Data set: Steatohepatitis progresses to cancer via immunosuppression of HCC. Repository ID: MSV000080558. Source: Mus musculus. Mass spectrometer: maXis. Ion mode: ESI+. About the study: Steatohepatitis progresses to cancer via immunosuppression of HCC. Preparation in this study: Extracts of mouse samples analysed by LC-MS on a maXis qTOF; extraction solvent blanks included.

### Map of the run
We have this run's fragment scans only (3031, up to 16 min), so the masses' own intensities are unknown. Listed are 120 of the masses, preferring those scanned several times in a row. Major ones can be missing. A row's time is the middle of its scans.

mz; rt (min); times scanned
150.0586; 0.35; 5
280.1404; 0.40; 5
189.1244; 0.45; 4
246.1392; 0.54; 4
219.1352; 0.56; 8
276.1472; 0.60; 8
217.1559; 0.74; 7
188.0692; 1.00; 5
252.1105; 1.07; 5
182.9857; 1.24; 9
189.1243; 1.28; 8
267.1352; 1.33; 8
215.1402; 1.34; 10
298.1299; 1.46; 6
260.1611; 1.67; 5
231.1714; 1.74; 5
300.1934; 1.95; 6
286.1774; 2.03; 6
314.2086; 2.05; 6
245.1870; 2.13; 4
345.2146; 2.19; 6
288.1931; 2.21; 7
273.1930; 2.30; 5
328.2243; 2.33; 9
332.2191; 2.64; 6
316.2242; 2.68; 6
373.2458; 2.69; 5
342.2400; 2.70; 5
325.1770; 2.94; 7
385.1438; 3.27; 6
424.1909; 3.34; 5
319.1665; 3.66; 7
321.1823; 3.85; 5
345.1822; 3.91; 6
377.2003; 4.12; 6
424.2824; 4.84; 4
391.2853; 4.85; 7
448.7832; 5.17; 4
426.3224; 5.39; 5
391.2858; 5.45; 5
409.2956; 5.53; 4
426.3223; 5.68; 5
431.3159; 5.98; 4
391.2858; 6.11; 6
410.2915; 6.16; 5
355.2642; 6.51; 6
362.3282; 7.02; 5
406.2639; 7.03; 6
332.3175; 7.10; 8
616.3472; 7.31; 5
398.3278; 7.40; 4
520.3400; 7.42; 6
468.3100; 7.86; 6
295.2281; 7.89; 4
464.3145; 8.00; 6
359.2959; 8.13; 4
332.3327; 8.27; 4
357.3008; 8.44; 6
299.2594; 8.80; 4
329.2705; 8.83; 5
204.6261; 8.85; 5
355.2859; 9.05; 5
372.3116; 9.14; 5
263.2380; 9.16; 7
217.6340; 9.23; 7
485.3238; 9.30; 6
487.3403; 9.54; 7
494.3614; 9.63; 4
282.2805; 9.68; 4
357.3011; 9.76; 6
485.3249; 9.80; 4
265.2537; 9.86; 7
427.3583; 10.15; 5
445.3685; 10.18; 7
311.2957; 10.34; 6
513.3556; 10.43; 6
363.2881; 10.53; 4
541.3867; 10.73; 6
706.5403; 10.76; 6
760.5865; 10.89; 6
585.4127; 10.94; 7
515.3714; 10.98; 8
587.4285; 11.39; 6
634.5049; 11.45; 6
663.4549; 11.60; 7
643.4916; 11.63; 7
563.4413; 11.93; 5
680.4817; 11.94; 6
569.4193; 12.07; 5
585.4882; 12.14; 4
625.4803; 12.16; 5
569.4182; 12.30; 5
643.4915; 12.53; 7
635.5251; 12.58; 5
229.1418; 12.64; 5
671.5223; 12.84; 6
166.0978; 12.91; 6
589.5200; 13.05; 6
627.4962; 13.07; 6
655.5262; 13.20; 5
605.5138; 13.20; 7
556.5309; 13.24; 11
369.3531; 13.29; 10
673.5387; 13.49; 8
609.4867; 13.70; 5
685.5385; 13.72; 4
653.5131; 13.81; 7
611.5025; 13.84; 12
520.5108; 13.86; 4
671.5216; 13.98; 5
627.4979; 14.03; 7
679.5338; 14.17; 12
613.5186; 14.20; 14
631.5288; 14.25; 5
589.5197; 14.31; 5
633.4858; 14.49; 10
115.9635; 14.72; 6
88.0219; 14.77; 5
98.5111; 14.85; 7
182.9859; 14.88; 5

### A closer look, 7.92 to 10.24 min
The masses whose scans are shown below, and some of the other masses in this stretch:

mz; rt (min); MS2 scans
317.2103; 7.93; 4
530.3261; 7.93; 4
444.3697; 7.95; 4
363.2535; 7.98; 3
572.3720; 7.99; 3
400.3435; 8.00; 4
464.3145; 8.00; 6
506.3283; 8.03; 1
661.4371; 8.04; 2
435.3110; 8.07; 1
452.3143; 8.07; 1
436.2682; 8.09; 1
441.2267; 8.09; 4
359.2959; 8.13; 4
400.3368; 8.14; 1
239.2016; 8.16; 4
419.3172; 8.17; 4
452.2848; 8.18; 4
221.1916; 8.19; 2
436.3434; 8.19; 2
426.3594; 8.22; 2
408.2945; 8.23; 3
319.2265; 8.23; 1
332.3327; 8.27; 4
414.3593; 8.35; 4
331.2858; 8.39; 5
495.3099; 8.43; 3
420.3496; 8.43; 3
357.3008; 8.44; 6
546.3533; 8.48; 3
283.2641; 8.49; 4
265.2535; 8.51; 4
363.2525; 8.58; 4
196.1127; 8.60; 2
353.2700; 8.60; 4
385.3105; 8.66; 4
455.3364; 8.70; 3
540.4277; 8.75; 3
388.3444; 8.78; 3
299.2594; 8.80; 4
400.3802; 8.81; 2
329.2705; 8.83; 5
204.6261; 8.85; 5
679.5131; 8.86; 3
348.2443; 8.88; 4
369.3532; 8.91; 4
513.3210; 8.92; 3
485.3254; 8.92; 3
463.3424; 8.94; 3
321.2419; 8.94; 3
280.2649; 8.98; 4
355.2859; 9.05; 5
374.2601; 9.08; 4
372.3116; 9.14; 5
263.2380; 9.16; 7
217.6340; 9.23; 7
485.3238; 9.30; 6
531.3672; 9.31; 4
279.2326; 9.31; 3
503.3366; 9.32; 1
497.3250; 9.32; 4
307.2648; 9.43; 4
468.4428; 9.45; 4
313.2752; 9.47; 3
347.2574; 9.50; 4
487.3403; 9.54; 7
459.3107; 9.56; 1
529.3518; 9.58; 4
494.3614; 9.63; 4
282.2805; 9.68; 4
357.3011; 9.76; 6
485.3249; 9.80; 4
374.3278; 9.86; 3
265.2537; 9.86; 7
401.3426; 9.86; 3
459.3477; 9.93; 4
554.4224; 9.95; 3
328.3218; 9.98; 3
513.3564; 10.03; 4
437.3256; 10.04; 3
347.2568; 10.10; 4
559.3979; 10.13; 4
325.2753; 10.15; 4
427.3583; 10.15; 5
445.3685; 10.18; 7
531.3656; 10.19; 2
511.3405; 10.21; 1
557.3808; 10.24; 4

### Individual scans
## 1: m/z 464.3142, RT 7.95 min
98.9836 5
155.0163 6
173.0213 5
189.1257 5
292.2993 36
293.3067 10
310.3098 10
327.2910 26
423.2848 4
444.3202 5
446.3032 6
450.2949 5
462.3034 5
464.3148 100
Losses from the precursor: H2O to 446.3032. Tentatively the lipid LPE O-18:2 (C23H46NO6P, [M+H]+).

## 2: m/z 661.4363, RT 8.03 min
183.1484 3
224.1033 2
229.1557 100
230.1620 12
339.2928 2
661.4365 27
Tentative composition C36H61N4O5S+. A better scan would help confirm this.

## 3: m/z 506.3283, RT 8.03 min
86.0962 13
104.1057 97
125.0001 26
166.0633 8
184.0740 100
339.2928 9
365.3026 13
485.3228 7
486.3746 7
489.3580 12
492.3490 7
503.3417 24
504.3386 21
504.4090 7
The ion is C25H49NO7P+. A better scan would help confirm this.

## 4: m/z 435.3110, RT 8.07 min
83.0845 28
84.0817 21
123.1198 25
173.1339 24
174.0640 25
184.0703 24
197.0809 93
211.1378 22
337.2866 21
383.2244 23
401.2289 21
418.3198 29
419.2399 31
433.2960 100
Small ions: 84.0817 C5H10N+. Commonly read as 84.0817 (lysine or pipecolate immonium), though other structures fit. Formula: undetermined. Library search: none.

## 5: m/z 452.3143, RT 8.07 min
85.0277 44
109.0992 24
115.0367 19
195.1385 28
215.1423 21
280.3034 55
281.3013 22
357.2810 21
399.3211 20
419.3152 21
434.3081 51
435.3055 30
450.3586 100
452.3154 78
Tentative composition C22H47NO6P+. A better scan would help confirm this.

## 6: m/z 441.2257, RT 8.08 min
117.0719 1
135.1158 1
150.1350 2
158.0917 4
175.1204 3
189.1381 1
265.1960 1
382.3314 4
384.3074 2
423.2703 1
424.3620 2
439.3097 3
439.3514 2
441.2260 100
Tentative composition C24H34NaO6+. A better scan would help confirm this.

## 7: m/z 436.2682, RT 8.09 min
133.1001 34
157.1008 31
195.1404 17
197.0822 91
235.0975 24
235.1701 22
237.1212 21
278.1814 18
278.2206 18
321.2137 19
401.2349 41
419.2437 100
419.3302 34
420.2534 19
Tentative composition C24H38NO6+. A better scan would help confirm this.

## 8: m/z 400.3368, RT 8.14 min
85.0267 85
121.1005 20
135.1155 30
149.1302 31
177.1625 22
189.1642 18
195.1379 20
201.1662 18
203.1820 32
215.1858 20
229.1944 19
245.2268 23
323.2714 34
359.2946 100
Small ions: 121.1005 C9H13+. Formula: undetermined. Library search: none.

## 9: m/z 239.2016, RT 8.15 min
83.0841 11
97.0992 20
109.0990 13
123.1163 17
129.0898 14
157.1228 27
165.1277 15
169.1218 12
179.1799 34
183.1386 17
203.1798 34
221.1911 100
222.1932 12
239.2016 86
Assigned ions: 221.1911 C15H25O+, 203.1798 C15H23+, 179.1799 C13H23+, 157.1228 C9H17O2+. Likely formula C15H26O2 ([M+H]+, ion C15H27O2+).

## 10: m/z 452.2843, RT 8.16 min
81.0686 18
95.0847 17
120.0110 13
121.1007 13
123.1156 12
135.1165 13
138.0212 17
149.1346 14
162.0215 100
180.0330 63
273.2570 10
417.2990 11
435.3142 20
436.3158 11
Tentative composition C25H42NO4S+. A better scan would help confirm this.

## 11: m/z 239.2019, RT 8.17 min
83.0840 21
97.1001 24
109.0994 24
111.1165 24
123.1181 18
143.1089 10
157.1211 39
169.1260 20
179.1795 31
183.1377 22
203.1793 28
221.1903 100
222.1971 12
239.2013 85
Losses from the precursor: H2O to 221.1903, 2 H2O to 203.1793, C4H8 to 183.1377, C2H4O2 to 179.1795. Likely formula C15H26O2 ([M+H]+, ion C15H27O2+). A better scan would help confirm this.

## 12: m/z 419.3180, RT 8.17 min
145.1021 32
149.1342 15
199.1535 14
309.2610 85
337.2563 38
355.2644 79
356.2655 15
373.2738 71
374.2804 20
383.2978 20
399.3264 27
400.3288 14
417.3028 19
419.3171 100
Losses from the precursor: C2H6O to 373.2738. The ion is C26H43O4+. A better scan would help confirm this.

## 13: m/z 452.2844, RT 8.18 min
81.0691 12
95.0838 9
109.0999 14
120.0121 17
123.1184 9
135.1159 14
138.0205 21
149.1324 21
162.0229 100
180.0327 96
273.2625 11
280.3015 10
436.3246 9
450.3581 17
Fragments: 180.0327 C5H10NO4S+, 162.0229 C5H8NO3S+, 149.1324 C11H17+, 120.0121 C3H6NO2S+. [M+H]+ of C25H41NO4S; best candidate, uncertain: CC(=O)NC(CS(=O)CC=C(C)CCC=C(C)CCC=C(C)CCC=C(C)C)C(=O)O.
Chance of each structure for C25H41NO4S [M+H]+: CC(=O)NC(CS(=O)CC=C(C)CCC=C(C)CCC=C(C)CCC=C(C)C)C(=O)O (0.53) | something else (0.47)

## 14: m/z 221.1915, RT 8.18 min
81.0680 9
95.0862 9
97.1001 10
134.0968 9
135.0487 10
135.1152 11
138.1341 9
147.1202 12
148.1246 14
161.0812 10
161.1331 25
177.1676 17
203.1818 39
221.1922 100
Small ions: 161.1331 C12H17+, 95.0862 C7H11+. Formula: undetermined. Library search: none.

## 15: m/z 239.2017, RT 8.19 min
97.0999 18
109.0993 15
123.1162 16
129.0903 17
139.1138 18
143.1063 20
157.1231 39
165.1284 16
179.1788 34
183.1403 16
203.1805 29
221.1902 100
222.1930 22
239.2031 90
Losses from the precursor: H2O to 221.1902, 2 H2O to 203.1805. Ranked ion formulas (unconfirmed): C15H27O2+ 0.93. Under C15H27O2+: fragment formulas: 221.1902 C15H25O+, 157.1231 C9H17O2+. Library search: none.

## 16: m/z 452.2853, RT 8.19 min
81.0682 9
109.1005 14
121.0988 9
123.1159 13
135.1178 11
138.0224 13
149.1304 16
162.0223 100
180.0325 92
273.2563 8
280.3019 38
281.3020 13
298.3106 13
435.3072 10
Tentative composition C25H42NO4S+. A better scan would help confirm this.

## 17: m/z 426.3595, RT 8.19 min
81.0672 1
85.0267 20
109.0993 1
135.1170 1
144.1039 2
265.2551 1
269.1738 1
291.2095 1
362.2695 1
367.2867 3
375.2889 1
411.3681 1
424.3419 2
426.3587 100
Losses from the precursor: C3H9N to 367.2867. The ion is C25H48NO4+. A better scan would help confirm this.

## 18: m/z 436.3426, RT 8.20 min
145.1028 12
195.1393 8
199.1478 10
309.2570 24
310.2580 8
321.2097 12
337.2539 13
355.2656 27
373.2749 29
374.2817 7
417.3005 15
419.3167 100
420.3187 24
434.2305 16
Losses from the precursor: NH3 to 419.3167. Likely formula C26H42O4 ([M+NH4]+, ion C26H46NO4+). A better scan would help confirm this.
Chance of each structure for C26H42O4 [M+NH4]+: CCOC(=O)CCC(C)C1CCC2C3CCC4CC(O)CCC4(C)C3CC(=O)C12C (in silico) (0.17) | CC(=O)OC1CCC2(C)C(CCC3C2CCC2(C)C(C(C)CCC(=O)O)CCC32)C1 (0.08) | something else (0.75)

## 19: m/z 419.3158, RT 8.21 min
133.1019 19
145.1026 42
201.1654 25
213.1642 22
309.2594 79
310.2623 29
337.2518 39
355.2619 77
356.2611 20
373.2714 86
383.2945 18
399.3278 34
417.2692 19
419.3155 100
Comes out with scan 18, and the two masses fit one molecule, C26H42O4, as [M+NH4]+ there and [M+H]+ here. So this ion is probably C26H43O4+.

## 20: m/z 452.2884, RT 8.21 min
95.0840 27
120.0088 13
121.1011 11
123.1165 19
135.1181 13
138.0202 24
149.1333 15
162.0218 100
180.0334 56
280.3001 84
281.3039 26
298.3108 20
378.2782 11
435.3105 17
Small ions: 149.1333 C11H17+, 123.1165 C9H15+, 121.1011 C9H13+. Formula: undetermined. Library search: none.

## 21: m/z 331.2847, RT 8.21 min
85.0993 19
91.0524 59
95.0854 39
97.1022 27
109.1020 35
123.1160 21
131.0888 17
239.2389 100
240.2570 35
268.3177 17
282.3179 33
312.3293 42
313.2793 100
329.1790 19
Fragment formulas: 109.1020 C8H13+, 95.0854 C7H11+. The ion is C19H39O4+. Some main peaks are unassigned, so the spectrum may be mixed.

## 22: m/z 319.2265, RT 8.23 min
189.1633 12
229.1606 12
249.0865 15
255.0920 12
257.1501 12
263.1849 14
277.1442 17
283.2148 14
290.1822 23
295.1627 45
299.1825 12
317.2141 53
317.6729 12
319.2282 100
Tentative composition C20H31O3+. A better scan would help confirm this.

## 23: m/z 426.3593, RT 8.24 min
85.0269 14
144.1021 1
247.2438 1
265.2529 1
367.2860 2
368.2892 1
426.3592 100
Losses from the precursor: C3H9N to 367.2860. The ion is C25H48NO4+. A better scan would help confirm this.

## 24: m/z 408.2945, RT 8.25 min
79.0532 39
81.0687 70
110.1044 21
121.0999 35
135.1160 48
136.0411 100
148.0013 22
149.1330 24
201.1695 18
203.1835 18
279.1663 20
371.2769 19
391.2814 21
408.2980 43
The ion is C24H42NO2S+. A better scan would help confirm this. Some main peaks are unassigned, so the spectrum may be mixed.

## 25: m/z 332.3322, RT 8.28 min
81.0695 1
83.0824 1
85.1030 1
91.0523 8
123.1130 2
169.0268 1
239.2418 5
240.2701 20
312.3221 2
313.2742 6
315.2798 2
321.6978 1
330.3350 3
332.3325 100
Assigned product ions: 240.2701 C16H34N+, 81.0695 C6H9+. [M]+ of C23H42N; a weak lead is Benzyl-dimethyl-tetradecylammonium, CCCCCCCCCCCCCC[N+](C)(C)Cc1ccccc1 or something close to it.

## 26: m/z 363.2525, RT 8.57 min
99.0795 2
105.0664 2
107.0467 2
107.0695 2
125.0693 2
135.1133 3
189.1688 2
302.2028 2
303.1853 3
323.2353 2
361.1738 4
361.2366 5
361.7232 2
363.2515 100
Tentative composition C22H35O4+. A better scan would help confirm this.

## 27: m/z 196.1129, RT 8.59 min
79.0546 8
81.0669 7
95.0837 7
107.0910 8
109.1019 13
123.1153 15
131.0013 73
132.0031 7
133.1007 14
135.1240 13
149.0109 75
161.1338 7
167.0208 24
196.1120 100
Tentative composition C14H14N+. May be an in-source fragment. Some main peaks are unassigned, so the spectrum may be mixed.

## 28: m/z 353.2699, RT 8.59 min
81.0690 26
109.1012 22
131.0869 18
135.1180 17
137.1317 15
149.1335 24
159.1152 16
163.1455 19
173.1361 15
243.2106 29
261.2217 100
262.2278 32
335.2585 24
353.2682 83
Losses from the precursor: H2O to 335.2585. Tentatively the lipid MG 18:3 (C21H36O4, [M+H]+). A better scan would help confirm this.

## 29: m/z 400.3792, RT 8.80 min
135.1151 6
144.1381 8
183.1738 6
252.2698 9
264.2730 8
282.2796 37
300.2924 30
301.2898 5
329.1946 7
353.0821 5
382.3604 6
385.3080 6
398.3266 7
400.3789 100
Assigned product ions: 282.2796 C18H36NO+, 252.2698 C17H34N+, 183.1738 C12H23O+, 144.1381 C8H18NO+. Tentative composition C24H50NO3+.

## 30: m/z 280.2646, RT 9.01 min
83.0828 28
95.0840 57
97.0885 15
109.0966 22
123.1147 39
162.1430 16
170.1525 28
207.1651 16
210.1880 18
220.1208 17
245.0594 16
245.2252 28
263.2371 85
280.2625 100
Losses from the precursor: NH3 to 263.2371. Tentatively the lipid FA 18:2 amide (C18H33NO, [M+H]+). Some main peaks are unassigned, so the spectrum may be mixed.

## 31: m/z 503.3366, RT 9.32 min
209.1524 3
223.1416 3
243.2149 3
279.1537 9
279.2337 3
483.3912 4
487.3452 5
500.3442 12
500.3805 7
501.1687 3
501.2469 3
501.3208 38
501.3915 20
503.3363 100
Tentative composition C28H48NaO6+.

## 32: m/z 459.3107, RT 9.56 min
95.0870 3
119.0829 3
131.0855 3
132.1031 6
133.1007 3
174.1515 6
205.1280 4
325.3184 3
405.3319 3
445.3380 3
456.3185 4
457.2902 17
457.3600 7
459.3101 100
Small ions: 133.1007 C10H13+, 131.0855 C10H11+. Formula: undetermined. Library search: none.

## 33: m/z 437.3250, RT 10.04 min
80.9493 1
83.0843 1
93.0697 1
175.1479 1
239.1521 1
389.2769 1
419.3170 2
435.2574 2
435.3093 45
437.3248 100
Formula: undetermined. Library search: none.

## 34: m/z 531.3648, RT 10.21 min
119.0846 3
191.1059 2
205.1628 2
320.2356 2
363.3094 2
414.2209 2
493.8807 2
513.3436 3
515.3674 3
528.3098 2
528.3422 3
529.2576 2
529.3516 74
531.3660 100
Tentative composition C30H52NaO6+. A better scan would help confirm this.

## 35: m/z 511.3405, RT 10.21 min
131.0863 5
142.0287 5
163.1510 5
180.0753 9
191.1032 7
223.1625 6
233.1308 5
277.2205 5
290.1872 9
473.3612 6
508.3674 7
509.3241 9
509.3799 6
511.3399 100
Tentative composition C30H48NaO5+.

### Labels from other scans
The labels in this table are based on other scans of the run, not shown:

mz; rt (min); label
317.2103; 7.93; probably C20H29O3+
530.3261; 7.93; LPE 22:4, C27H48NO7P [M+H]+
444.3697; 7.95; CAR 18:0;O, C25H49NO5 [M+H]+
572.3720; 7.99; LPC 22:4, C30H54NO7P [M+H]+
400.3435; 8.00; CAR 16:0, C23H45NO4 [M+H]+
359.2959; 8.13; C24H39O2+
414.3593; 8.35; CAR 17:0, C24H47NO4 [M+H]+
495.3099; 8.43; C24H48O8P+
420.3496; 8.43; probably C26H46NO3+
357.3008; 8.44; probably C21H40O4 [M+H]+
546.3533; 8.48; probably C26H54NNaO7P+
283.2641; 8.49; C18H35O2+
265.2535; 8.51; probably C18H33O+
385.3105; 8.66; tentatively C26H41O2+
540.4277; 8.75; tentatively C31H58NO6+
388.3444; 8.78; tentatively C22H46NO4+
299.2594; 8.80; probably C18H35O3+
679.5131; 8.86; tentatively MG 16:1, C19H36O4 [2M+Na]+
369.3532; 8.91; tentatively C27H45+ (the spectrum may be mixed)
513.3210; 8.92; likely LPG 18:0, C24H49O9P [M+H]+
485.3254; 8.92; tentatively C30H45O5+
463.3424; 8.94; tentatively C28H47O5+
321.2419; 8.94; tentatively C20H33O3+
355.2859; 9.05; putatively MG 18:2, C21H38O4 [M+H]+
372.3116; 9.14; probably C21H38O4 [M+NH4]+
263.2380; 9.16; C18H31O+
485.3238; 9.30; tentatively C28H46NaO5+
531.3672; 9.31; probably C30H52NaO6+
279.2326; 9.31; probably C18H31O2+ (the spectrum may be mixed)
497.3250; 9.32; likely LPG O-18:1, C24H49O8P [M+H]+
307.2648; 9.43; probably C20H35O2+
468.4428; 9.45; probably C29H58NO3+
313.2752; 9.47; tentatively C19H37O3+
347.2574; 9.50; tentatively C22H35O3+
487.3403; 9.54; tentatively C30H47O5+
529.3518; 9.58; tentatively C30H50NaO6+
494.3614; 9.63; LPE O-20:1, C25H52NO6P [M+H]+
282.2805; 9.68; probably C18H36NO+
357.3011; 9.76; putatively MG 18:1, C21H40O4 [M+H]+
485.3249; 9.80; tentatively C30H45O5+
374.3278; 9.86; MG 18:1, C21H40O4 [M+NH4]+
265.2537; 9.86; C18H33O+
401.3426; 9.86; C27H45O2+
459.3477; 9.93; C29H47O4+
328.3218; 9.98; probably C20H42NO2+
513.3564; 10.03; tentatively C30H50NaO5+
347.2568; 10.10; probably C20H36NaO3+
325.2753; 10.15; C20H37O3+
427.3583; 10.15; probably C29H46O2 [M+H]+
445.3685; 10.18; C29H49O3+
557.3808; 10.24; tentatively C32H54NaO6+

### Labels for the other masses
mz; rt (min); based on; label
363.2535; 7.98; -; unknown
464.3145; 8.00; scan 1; tentatively LPE O-18:2, C23H46NO6P [M+H]+
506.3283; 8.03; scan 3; probably C25H49NO7P+
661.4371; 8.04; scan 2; tentatively C36H61N4O5S+
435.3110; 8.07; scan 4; unknown
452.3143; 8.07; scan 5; tentatively C22H47NO6P+
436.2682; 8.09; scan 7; tentatively C24H38NO6+
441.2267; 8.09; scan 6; tentatively C24H34NaO6+
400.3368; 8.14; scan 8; unknown
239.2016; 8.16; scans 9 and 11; probably C15H26O2 [M+H]+
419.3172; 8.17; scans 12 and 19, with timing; probably [M+H]+ of the molecule that gives 436.3434 (C26H42O4)
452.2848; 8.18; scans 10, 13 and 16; tentatively CC(=O)NC(CS(=O)CC=C(C)CCC=C(C)CCC=C(C)CCC=C(C)C)C(=O)O, C25H41NO4S [M+H]+
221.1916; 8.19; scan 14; unknown
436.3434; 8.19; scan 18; probably C26H42O4 [M+NH4]+
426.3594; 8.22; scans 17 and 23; probably C25H48NO4+
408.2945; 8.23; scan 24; probably C24H42NO2S+ (the spectrum may be mixed)
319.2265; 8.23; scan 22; tentatively C20H31O3+
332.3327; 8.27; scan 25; tentatively Benzyl-dimethyl-tetradecylammonium or an isomer, C23H42N [M]+, usually a lab contaminant
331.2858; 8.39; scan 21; probably C19H39O4+ (the spectrum may be mixed)
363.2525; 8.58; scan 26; tentatively C22H35O4+
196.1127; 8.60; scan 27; tentatively C14H14N+ (the spectrum may be mixed)
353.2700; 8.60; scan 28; tentatively MG 18:3, C21H36O4 [M+H]+
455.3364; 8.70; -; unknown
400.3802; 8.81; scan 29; tentatively C24H50NO3+
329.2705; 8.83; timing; probably [M+H]+ of the molecule that gives 679.5131 (tentatively MG 16:1)
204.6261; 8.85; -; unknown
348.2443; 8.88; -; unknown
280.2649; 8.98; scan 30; tentatively FA 18:2 amide, C18H33NO [M+H]+ (the spectrum may be mixed)
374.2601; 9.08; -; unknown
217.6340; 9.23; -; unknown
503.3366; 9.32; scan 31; tentatively C28H48NaO6+
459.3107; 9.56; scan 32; unknown
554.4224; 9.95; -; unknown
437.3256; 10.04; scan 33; unknown
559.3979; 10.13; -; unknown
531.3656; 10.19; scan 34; tentatively C30H52NaO6+
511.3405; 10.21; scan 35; tentatively C30H48NaO5+

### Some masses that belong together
- At 8.19 min, 2 masses probably come from one molecule, C26H42O4: 436.3434 [M+NH4]+ and 419.3172 [M+H]+.
- At 8.86 min, 2 masses probably come from one molecule, tentatively MG 16:1 (C19H36O4): 679.5131 [2M+Na]+ and 329.2705 [M+H]+.